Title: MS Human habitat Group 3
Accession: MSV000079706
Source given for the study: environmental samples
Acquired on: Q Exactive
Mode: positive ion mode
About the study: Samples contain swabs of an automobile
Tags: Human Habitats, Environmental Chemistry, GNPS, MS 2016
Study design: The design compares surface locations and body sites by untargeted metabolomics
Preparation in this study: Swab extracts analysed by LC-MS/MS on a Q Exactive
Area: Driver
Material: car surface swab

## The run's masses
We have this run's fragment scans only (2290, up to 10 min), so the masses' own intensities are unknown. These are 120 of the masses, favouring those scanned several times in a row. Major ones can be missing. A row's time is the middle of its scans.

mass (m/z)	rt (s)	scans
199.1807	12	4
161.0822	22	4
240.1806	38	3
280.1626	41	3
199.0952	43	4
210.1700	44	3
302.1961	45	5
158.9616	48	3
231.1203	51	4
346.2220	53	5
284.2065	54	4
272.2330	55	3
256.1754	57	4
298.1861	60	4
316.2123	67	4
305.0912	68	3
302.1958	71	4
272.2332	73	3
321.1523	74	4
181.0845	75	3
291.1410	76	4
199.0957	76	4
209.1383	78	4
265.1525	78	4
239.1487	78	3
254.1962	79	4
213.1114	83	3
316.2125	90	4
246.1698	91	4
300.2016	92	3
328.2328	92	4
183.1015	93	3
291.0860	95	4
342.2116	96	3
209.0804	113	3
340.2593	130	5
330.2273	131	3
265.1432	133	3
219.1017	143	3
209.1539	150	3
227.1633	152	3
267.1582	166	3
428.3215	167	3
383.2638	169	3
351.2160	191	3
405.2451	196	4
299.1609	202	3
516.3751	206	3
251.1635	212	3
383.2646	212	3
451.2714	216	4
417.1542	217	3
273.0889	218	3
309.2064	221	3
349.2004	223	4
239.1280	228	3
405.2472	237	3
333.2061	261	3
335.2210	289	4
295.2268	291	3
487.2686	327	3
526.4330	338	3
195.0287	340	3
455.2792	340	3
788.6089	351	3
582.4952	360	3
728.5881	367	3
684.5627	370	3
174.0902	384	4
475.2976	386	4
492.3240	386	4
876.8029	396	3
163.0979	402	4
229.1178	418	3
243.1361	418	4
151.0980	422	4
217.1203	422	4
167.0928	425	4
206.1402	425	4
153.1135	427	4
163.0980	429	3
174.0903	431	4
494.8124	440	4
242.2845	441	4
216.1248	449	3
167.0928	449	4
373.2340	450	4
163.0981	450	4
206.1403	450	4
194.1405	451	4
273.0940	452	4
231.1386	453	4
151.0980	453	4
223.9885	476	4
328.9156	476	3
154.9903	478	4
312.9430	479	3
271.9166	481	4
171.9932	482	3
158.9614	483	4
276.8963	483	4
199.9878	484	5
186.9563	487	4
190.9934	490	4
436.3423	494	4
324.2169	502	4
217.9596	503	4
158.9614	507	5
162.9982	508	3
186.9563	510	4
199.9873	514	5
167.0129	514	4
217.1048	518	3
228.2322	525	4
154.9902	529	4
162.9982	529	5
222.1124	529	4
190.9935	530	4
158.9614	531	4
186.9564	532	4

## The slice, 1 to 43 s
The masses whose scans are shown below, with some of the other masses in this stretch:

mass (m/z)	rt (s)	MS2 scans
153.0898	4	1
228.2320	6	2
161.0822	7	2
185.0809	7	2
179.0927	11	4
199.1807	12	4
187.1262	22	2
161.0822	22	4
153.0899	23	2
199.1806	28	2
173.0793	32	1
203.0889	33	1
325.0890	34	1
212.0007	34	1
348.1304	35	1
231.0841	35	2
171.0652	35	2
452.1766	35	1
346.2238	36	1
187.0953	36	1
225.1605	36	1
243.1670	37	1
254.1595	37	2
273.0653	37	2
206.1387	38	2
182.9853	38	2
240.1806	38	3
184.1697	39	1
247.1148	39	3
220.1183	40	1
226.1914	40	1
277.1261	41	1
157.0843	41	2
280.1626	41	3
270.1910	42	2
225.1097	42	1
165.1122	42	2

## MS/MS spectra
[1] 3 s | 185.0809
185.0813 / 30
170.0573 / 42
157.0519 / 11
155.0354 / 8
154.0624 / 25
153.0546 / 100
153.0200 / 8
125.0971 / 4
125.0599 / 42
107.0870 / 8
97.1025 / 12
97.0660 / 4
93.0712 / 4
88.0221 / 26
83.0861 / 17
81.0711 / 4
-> Likely formula C9H12O4 ([M+H]+, ion C9H13O4+). Likely class: Phenols.
Assigned peaks: 83.0861 = C6H11+ | 125.0599 = C7H9O2+ | 153.0546 = C8H9O3+ | 154.0624 = C8H10O3+• | 170.0573 = C8H10O4+• | 185.0813 = precursor

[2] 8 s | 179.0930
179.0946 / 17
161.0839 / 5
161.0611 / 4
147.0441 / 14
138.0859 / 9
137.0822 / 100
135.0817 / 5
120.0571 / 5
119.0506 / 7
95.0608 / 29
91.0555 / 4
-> Tentative composition C8H11N4O+. This scan alone may not settle the call.
Assigned peaks: 95.0608 = C5H7N2+ | 137.0822 = C6H9N4+ | 179.0946 = precursor

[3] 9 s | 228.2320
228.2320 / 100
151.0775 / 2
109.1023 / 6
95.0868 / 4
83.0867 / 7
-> Tentative composition C14H30NO+.

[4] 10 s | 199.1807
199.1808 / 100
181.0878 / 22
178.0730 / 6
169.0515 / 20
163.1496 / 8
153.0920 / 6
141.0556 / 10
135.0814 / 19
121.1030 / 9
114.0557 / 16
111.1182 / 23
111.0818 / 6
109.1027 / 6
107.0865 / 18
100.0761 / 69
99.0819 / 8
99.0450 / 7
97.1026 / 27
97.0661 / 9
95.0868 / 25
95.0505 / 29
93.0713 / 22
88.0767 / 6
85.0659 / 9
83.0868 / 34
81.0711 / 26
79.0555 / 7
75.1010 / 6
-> Tentative composition C11H23N2O+. This spectrum alone may not be enough to confirm it.

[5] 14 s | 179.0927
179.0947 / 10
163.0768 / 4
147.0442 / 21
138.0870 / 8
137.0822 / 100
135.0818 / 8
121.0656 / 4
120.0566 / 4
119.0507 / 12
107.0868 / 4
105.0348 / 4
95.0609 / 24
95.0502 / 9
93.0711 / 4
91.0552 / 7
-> Tentative composition C8H11N4O+. This scan alone may not settle the call.
Assigned peaks: 95.0502 = C6H7O+ | 95.0609 = C5H7N2+ | 137.0822 = C6H9N4+ | 179.0947 = precursor

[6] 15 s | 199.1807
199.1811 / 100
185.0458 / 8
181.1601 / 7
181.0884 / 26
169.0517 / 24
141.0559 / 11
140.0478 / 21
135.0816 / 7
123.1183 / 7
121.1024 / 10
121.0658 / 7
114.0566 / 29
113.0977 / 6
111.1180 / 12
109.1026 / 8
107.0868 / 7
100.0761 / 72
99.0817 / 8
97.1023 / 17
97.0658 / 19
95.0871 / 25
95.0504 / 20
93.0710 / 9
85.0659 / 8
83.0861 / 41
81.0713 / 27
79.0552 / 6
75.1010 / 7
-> Tentative composition C11H23N2O+. This spectrum alone may not be enough to confirm it.

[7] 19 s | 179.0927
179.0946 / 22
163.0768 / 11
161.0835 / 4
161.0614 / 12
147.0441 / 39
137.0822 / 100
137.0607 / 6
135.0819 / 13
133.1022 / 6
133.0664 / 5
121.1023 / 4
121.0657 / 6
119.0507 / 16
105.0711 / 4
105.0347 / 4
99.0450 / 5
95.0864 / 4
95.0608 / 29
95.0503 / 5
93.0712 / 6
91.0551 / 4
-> Tentative composition C8H11N4O+. This scan alone may not settle the call.
Assigned peaks: 95.0608 = C5H7N2+ | 137.0822 = C6H9N4+ | 179.0946 = precursor

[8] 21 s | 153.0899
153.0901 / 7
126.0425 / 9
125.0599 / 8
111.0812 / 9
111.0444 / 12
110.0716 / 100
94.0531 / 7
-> Likely formula C9H12O2 ([M+H]+, ion C9H13O2+).

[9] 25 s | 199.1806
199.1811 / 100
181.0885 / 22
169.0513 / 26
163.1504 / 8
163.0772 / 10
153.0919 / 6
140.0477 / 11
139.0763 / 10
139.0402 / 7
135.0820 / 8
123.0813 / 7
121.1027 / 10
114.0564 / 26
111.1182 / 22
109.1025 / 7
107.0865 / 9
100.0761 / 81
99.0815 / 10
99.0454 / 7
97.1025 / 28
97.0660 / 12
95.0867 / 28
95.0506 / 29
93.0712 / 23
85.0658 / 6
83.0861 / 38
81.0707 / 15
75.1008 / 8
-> Likely inorganic or metal-containing ion. This scan alone may not settle the call.

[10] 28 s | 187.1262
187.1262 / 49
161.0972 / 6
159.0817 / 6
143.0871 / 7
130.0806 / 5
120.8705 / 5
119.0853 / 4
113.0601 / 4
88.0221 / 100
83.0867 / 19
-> Likely formula C9H18N2S ([M+H]+, ion C9H19N2S+). This scan alone may not settle the call.
Structure candidates for C9H18N2S [M+H]+, most likely first: 3-cyclohexyl-1,1-dimethylthiourea, CN(C)C(=S)NC1CCCCC1 0.21 | 3-butyl-2,3,6,7-tetrahydro-1,4-thiazepin-5-amine, CCCCC1CSCCC(N)=N1 0.03 | none of these 0.76
Assigned peaks: 88.0221 = C3H6NS+ | 187.1262 = precursor

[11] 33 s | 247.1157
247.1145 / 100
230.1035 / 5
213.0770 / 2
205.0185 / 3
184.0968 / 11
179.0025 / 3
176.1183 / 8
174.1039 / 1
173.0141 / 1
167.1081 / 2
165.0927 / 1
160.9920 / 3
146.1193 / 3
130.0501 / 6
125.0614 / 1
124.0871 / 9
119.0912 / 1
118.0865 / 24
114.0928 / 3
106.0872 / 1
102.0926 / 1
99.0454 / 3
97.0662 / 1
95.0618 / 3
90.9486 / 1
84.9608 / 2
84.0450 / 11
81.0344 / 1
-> Low-mass fragments fit 124.0871 C6H10N3+, 118.0865 C5H12NO2+, 84.0450 C4H6NO+.

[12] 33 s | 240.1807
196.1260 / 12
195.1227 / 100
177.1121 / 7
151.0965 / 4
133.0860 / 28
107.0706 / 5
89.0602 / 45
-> Likely 3,6,9,12-Tetraoxatetradecan-1-ol, CCOCCOCCOCCOCCO (C10H22O5, [M+NH4]+). Likely class: Organooxygen compounds.
Structure candidates for C10H22O5 [M+NH4]+, most likely first: 3,6,9,12-Tetraoxatetradecan-1-ol, CCOCCOCCOCCOCCO 0.73 | none of these 0.27
Assigned peaks: 89.0602 = C4H9O2+ | 107.0706 = C4H11O3+ | 151.0965 = C6H15O4+ | 177.1121 = C8H17O4+ | 195.1227 = C8H19O5+

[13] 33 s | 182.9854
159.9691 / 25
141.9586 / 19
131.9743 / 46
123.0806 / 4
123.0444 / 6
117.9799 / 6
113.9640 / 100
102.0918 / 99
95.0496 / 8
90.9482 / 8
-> Reads as iron adduct ion (FeC5H7N2O2+).

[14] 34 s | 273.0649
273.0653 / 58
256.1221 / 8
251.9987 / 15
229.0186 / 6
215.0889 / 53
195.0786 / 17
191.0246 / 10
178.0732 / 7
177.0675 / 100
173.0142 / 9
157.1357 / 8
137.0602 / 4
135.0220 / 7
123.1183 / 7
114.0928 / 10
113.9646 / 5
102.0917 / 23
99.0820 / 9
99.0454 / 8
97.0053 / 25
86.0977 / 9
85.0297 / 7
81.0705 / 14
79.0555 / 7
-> Low-mass fragments fit 102.0917 C5H12NO+, 81.0705 C6H9+.

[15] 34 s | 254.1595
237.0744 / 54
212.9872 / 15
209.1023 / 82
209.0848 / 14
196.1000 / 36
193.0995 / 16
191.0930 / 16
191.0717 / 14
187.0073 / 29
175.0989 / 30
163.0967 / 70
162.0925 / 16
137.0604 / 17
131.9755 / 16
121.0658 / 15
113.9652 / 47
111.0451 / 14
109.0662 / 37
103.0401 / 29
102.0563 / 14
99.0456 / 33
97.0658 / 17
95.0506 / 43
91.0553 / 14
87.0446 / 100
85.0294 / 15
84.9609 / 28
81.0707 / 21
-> Ion formula C10H24NO6+; adduct and structure open. This scan alone may not settle the call.

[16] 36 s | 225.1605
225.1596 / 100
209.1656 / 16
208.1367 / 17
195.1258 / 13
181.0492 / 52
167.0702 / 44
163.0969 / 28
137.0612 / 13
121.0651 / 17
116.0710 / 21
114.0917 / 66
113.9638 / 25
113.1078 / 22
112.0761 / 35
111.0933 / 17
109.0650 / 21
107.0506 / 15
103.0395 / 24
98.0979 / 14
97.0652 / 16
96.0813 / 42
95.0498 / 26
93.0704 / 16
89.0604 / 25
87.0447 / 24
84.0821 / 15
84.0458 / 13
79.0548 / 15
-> Tentative composition C12H21N2O2+.

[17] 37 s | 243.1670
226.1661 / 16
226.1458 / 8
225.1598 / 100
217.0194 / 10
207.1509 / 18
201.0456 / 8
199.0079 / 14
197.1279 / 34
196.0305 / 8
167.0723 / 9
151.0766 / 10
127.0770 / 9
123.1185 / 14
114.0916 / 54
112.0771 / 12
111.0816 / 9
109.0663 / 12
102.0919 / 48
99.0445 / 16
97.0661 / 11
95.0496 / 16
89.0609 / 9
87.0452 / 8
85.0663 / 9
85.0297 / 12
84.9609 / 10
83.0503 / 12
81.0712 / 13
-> Low-mass fragments fit 102.0919 C5H12NO+.

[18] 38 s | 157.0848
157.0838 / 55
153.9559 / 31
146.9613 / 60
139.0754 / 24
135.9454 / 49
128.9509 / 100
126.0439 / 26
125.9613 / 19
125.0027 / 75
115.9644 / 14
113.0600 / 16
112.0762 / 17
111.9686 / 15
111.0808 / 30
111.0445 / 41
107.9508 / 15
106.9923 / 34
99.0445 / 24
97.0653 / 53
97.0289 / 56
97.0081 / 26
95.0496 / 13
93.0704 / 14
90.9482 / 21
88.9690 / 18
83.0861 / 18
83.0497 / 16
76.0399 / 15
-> Precursor loses H2O to 139.0754, CH5N to 126.0439. Low-mass fragments fit 113.0600 C6H9O2+, 112.0762 C6H10NO+, 111.0808 C7H11O+, 111.0445 C6H7O2+, 99.0445 C5H7O2+, 97.0653 C6H9O+, 97.0289 C5H5O2+, 95.0496 C6H7O+, 93.0704 C7H9+, 83.0861 C6H11+, 83.0497 C5H7O+.

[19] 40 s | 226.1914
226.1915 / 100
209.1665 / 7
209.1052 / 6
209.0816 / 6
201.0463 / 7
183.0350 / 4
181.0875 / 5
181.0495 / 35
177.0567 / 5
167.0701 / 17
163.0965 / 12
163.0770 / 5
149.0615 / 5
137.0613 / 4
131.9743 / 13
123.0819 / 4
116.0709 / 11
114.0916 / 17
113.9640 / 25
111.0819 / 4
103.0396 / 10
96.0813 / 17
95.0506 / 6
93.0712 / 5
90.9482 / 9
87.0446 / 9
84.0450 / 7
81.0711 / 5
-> Ion formula C12H24N3O+; adduct and structure open. This scan alone may not settle the call.

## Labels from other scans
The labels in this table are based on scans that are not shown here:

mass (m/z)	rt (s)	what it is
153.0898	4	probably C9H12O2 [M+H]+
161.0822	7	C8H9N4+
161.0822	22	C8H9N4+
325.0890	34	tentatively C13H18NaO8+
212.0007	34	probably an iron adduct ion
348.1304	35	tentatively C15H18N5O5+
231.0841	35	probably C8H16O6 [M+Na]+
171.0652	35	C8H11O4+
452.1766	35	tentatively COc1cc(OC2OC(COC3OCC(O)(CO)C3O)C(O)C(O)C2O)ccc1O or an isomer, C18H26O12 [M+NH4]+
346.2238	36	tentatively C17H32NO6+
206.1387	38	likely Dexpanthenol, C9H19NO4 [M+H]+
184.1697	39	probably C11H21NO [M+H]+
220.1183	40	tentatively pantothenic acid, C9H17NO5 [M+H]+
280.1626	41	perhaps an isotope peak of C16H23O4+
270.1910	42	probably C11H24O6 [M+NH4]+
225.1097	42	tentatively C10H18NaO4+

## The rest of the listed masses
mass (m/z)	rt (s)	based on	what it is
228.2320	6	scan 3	tentatively C14H30NO+
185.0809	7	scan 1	probably C9H12O4 [M+H]+
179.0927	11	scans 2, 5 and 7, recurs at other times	tentatively C8H11N4O+ (perhaps background, or a peak's tail)
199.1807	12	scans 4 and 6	tentatively C11H23N2O+
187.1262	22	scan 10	probably C9H18N2S [M+H]+
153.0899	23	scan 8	probably C9H12O2 [M+H]+
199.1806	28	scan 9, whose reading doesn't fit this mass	unassigned
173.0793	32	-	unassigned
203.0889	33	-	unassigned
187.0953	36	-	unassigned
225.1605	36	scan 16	tentatively C12H21N2O2+
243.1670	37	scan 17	unassigned
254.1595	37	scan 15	probably C10H24NO6+
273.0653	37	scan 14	unassigned
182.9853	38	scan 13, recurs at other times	probably an iron adduct ion (perhaps background, or a peak's tail)
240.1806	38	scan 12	likely 3,6,9,12-Tetraoxatetradecan-1-ol, C10H22O5 [M+NH4]+, usually a lab contaminant
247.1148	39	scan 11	unassigned
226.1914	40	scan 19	probably C12H24N3O+
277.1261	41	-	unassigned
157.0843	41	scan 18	unassigned
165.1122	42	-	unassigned